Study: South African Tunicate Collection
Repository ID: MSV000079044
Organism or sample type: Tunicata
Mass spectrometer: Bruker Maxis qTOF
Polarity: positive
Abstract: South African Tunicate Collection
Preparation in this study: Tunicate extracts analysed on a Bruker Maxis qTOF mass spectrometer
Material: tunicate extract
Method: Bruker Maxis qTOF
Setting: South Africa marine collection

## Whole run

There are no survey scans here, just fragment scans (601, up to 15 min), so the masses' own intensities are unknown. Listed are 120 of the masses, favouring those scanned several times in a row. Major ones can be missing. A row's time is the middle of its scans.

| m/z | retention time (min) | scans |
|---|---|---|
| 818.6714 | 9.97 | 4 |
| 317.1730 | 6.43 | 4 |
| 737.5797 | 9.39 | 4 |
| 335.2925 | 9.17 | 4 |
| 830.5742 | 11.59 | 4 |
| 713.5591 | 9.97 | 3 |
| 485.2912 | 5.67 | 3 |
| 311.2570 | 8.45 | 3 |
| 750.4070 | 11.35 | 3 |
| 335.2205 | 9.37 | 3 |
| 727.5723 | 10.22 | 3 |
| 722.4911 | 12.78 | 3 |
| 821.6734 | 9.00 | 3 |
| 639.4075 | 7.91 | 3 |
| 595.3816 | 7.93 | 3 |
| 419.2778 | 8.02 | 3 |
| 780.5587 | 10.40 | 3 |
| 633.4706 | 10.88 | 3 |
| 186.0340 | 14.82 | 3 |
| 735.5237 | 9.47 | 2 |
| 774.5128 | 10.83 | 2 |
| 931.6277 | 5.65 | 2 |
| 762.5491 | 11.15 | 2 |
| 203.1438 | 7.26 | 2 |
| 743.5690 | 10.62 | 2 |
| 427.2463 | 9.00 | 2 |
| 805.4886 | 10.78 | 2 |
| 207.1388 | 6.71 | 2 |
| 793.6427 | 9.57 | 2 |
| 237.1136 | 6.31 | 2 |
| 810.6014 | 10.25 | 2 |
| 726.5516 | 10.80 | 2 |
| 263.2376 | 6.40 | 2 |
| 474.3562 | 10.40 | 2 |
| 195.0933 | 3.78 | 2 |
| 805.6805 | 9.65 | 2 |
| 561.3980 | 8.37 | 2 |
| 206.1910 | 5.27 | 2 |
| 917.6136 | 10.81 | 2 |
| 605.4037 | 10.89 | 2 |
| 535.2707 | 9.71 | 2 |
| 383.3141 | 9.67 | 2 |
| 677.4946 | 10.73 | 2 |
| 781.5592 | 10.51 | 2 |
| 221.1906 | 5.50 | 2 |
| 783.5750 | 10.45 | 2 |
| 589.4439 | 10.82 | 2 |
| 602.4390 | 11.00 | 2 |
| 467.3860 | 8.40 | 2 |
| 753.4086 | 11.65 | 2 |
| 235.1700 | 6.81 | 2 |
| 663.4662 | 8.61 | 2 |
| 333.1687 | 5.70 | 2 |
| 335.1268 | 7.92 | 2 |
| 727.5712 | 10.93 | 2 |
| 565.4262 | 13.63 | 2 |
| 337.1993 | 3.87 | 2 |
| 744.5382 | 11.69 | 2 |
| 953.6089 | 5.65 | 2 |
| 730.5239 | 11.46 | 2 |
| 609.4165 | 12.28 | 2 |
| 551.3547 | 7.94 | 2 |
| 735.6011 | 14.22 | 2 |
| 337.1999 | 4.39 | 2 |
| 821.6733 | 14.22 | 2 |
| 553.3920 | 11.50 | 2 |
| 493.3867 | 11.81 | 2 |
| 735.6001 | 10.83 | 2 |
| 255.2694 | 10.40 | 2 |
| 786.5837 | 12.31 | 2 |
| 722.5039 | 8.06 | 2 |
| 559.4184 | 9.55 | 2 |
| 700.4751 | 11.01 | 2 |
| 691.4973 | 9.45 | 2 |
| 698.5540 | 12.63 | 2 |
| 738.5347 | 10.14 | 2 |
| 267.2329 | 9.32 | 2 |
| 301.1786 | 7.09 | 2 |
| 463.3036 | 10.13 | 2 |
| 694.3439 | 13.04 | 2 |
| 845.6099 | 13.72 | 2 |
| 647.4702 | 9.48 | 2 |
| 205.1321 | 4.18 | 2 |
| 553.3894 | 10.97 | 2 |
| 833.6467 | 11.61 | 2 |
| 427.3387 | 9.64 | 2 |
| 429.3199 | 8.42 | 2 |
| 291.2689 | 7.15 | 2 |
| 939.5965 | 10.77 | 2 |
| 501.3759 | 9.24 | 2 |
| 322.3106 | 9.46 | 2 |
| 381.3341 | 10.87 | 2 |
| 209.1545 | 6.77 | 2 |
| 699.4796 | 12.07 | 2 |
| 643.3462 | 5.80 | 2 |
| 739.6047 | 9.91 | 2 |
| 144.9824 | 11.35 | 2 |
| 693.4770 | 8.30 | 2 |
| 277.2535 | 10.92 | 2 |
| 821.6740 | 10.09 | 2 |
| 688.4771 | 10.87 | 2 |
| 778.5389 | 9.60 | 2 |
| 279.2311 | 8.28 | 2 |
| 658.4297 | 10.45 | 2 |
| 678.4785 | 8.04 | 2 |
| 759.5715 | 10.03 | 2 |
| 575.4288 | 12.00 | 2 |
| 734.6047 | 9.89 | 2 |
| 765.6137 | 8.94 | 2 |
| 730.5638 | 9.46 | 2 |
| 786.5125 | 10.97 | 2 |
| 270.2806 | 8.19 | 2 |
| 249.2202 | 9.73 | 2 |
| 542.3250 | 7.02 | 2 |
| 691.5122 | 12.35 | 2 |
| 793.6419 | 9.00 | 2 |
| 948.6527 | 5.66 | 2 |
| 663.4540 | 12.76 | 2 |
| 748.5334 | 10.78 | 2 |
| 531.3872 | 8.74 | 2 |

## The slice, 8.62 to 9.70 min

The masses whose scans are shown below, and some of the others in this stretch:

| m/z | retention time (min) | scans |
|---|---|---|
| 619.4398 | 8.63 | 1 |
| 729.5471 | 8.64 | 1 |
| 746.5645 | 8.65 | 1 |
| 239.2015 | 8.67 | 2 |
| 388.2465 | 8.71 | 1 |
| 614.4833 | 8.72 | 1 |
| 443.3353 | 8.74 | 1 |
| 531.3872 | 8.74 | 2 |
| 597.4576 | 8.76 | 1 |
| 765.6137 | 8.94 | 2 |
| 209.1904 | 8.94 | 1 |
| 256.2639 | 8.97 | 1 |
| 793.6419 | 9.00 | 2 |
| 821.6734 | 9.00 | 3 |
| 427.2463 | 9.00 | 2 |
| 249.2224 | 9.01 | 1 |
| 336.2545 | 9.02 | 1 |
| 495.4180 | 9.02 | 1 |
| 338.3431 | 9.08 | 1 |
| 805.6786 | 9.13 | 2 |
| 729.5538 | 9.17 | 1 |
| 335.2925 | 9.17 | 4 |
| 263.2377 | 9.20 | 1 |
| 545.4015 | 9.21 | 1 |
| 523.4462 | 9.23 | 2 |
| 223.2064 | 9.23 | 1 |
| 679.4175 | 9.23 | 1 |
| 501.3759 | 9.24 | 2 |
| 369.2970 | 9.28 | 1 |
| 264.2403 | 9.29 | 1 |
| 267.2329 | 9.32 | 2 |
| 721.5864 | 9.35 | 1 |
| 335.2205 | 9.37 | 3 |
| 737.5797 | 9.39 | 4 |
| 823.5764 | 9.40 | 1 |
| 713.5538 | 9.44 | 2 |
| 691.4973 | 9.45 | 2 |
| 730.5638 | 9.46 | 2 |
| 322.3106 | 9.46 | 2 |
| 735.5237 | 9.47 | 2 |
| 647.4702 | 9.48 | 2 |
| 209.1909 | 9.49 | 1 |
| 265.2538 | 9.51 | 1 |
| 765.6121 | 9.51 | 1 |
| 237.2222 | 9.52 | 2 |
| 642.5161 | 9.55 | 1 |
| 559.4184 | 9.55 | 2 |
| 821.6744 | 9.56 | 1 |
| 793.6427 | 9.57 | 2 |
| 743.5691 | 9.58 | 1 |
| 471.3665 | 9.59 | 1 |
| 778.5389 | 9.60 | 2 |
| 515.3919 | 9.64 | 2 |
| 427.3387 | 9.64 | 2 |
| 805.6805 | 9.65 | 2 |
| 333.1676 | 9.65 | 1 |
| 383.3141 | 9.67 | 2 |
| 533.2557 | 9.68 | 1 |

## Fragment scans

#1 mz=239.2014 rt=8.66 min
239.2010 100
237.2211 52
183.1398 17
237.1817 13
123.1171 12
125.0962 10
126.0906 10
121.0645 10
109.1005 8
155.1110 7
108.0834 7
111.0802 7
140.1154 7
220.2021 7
Ion formula probably C15H27O2+.

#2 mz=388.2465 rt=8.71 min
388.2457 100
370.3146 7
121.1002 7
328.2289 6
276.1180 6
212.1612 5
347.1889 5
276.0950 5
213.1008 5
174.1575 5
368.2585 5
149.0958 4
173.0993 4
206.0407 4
The ion is C21H35NNaO4+. Another ion of the same compound would help confirm this.

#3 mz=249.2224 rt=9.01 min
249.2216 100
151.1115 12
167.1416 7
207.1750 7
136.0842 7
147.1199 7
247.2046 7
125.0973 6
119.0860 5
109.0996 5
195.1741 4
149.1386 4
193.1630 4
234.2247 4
Ion formula probably C17H29O+.

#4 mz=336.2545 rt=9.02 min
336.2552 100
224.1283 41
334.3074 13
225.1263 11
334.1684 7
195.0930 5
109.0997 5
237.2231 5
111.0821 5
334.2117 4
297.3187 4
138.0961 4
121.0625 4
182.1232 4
Ion C20H34NO3+, likely [M+H]+ of C20H33NO3; structure open.

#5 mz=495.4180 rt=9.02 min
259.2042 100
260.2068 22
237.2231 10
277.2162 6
The ion is C32H56NaO2+.
Assigned peaks: 237.2231 C16H29O+

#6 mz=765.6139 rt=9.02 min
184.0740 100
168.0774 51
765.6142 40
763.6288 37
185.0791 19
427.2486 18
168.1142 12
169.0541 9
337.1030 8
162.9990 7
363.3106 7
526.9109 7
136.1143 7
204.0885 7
A weak lead: PC 33:0, C41H82NO8P, [M+NH4]+.
Assigned peaks: 168.0774 C5H15NO3P+; 184.0740 C5H15NO4P+; 204.0885 C8H14NO5+; 363.3106 C20H43O5+; 427.2486 C19H40O8P+; 765.6142 precursor

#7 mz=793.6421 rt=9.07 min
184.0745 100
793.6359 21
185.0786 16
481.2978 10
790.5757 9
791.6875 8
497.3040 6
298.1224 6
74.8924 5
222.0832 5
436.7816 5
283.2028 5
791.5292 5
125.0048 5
Ion C43H90N2O8P+, likely [M+NH4]+ of C43H86NO8P; structure open.
Assigned peaks: 184.0745 C5H15NO4P+; 793.6359 precursor

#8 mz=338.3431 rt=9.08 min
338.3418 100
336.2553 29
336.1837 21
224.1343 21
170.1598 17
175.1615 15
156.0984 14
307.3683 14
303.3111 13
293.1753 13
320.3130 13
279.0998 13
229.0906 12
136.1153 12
The ion is C22H44NO+. This scan alone may not settle the call.

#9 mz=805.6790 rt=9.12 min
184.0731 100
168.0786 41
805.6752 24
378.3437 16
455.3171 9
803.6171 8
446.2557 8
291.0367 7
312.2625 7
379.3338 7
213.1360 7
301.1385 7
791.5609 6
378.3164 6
Likely the lipid PC O-37:1 (C45H90NO7P, [M+NH4]+).
Assigned peaks: 168.0786 C5H15NO3P+; 184.0731 C5H15NO4P+; 213.1360 C7H22N2O3P+; 455.3171 C22H48O7P+; 805.6752 precursor

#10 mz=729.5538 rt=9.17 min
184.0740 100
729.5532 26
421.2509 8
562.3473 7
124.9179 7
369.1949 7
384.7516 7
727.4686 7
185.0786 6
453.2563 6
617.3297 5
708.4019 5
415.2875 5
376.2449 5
A weak lead: LPC 32:4, C40H74NO7P, [M+NH4]+.
Assigned peaks: 184.0740 C5H15NO4P+; 729.5532 precursor

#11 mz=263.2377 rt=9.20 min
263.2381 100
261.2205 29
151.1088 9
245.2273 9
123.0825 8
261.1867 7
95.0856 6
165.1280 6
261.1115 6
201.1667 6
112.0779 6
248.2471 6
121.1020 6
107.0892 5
Ion formula probably C18H31O+.

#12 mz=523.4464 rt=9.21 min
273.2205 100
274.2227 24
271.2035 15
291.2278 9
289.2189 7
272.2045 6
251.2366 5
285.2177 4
Ion formula probably C34H60NaO2+.
Assigned peaks: 271.2035 C17H28NaO+; 285.2177 C18H30NaO+; 289.2189 C19H29O2+; 291.2278 C17H32NaO2+

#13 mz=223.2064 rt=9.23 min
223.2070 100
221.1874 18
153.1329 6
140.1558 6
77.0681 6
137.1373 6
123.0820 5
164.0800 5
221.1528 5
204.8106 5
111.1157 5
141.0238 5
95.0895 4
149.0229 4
Ion formula probably C15H27O+. This scan alone may not settle the call.

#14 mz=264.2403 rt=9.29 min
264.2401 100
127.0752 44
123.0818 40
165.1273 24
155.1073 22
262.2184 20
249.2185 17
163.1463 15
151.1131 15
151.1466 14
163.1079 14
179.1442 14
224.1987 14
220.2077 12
No annotation.

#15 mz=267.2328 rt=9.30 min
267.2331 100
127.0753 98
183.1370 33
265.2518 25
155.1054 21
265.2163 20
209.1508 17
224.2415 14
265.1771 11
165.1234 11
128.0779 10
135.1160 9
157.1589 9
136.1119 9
Ion formula probably C17H31O2+.
Assigned peaks: 127.0753 C7H11O2+; 135.1160 C10H15+; 157.1589 C10H21O+; 183.1370 C11H19O2+ loss of C6H12; 267.2331 precursor
Possible structures for C17H30O2 [M+H]+ (probability): CCCCCCC1(C)CCC2C(C)CC(=O)OC2C1: 14%; not listed: 86%

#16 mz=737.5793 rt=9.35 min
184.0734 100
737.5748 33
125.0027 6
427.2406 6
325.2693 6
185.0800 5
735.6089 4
Ion formula probably C39H82N2O8P+.
Assigned peaks: 184.0734 C5H15NO4P+; 185.0800 C9H13O4+; 737.5748 precursor

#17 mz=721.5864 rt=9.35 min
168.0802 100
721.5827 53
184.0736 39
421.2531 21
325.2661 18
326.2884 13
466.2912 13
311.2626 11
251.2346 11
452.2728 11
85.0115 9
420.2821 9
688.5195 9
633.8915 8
Ion formula probably C39H82N2O7P+.
Assigned peaks: 168.0802 C12H10N+; 184.0736 C5H15NO4P+; 466.2912 C22H45NO7P+; 721.5827 precursor

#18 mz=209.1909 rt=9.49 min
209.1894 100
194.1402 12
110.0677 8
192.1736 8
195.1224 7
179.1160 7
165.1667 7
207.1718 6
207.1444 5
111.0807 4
Ion formula probably C14H25O+. Possibly formed in the source.

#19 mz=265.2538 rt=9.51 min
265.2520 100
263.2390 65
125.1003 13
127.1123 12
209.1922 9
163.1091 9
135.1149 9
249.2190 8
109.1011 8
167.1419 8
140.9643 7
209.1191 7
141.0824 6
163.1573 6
Ion formula probably C18H33O+. This scan alone may not settle the call.

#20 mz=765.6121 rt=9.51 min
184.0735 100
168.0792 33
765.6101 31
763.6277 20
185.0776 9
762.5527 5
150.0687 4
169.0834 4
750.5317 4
A weak lead: PC 33:0, C41H82NO8P, [M+NH4]+.
Assigned peaks: 168.0792 C5H15NO3P+; 184.0735 C5H15NO4P+; 765.6101 precursor

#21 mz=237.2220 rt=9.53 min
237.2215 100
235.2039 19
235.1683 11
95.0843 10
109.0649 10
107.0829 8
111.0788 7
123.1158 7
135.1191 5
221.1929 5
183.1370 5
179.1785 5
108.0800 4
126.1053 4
Ion formula probably C16H29O+.

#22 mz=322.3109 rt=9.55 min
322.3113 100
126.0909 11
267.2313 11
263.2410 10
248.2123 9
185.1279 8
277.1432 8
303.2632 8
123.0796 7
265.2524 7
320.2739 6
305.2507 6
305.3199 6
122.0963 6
Ion formula probably C21H40NO+. This scan alone may not settle the call.

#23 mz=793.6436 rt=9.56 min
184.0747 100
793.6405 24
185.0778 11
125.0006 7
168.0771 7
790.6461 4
Ion formula probably C43H90N2O8P+.
Assigned peaks: 125.0006 C2H6O4P+; 793.6405 precursor

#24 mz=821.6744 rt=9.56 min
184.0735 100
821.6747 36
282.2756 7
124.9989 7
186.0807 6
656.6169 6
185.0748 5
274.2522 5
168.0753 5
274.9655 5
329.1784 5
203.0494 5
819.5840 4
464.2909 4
Ion C45H94N2O8P+, likely [M+NH4]+ of C45H90NO8P; structure open. Class: Glycerophospholipids.
Assigned peaks: 184.0735 C5H15NO4P+; 274.2522 C19H32N+; 821.6747 precursor

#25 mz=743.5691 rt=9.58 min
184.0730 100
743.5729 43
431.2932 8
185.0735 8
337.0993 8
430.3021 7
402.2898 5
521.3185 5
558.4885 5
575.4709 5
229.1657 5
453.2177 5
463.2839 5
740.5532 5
Likely the lipid SM 36:3;O3 (C41H79N2O7P, [M+H]+).
Assigned peaks: 184.0730 C5H15NO4P+; 431.2932 C23H44O5P+; 463.2839 C23H44O7P+; 558.4885 C36H64NO3+; 743.5729 precursor

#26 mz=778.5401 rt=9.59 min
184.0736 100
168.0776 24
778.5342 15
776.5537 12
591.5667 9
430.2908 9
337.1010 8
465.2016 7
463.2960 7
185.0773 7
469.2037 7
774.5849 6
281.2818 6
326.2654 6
Fragments are those of a phosphatidylcholine. Mass fits PC 36:6, C44H76NO8P, as [M+H]+.
Assigned peaks: 168.0776 C5H15NO3P+; 184.0736 C5H15NO4P+; 463.2960 C27H44O4P+; 465.2016 C24H34O7P+; 778.5342 precursor

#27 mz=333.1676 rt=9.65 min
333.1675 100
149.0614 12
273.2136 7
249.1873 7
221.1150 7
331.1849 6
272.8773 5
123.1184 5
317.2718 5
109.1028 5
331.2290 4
Ion formula probably C17H26NaO5+.

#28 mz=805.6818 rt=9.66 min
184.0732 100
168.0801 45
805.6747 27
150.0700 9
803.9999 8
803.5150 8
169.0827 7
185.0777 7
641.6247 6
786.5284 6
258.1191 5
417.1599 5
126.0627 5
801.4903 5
Ion formula probably C45H94N2O7P+. This scan alone may not settle the call.
Assigned peaks: 184.0732 C5H15NO4P+; 805.6747 precursor

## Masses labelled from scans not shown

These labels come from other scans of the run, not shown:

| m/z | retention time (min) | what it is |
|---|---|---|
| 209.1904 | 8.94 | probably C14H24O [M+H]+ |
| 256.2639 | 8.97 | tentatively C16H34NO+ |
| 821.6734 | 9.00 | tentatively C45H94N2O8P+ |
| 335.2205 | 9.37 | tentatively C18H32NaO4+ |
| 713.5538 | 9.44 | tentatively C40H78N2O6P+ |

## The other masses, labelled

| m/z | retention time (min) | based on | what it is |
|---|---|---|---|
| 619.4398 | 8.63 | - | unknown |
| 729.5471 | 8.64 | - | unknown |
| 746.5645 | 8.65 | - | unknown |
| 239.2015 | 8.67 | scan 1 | tentatively C15H27O2+ |
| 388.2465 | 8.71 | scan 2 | probably C21H35NNaO4+ |
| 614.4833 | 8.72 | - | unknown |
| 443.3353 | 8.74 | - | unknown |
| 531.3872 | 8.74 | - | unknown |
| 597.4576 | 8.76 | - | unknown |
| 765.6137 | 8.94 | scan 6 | tentatively PC 33:0, C41H82NO8P [M+NH4]+ |
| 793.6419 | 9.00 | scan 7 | probably C43H86NO8P [M+NH4]+ |
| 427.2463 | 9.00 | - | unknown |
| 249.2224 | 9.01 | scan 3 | tentatively C17H29O+ |
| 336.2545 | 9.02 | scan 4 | probably C20H33NO3 [M+H]+ |
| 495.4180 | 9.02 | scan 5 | C32H56NaO2+ |
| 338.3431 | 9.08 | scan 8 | probably C22H44NO+ |
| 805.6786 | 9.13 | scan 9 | likely PC O-37:1, C45H90NO7P [M+NH4]+ |
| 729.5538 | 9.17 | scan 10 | tentatively LPC 32:4, C40H74NO7P [M+NH4]+ |
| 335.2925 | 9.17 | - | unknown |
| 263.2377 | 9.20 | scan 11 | tentatively C18H31O+ |
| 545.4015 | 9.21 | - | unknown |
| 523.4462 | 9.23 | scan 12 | tentatively C34H60NaO2+ |
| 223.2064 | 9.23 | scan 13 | tentatively C15H27O+ |
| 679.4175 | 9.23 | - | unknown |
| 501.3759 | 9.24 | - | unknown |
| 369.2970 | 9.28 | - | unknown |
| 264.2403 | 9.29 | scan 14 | unknown |
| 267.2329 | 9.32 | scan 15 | tentatively C17H31O2+ |
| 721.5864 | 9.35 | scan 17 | tentatively C39H82N2O7P+ |
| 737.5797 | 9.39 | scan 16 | tentatively C39H82N2O8P+ |
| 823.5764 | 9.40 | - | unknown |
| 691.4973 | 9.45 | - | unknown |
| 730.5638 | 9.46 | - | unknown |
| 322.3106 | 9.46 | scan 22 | tentatively C21H40NO+ |
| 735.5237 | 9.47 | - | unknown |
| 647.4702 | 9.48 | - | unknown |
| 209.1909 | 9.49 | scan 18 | tentatively C14H25O+ |
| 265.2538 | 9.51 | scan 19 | tentatively C18H33O+ |
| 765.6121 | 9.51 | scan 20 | tentatively PC 33:0, C41H82NO8P [M+NH4]+ |
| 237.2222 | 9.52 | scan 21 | tentatively C16H29O+ |
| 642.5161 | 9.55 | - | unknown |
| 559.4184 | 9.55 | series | probably a PEG-type polymer or detergent, one of a series 44.026 Da apart in neutral mass |
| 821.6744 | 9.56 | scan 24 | probably C45H90NO8P [M+NH4]+ |
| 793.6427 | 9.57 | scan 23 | tentatively C43H90N2O8P+ |
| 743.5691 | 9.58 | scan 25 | likely SM 36:3;O3, C41H79N2O7P [M+H]+ |
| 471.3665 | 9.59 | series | probably a PEG-type polymer or detergent, one of a series 44.026 Da apart in neutral mass |
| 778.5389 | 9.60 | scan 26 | PC 36:6, C44H76NO8P [M+H]+ |
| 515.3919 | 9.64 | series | probably a PEG-type polymer or detergent, one of a series 44.026 Da apart in neutral mass |
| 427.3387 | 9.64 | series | probably a PEG-type polymer or detergent, one of a series 44.026 Da apart in neutral mass |
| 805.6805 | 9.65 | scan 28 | tentatively C45H94N2O7P+ |
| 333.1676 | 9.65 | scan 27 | tentatively C17H26NaO5+ |
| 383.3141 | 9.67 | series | probably a PEG-type polymer or detergent, one of a series 44.026 Da apart in neutral mass |
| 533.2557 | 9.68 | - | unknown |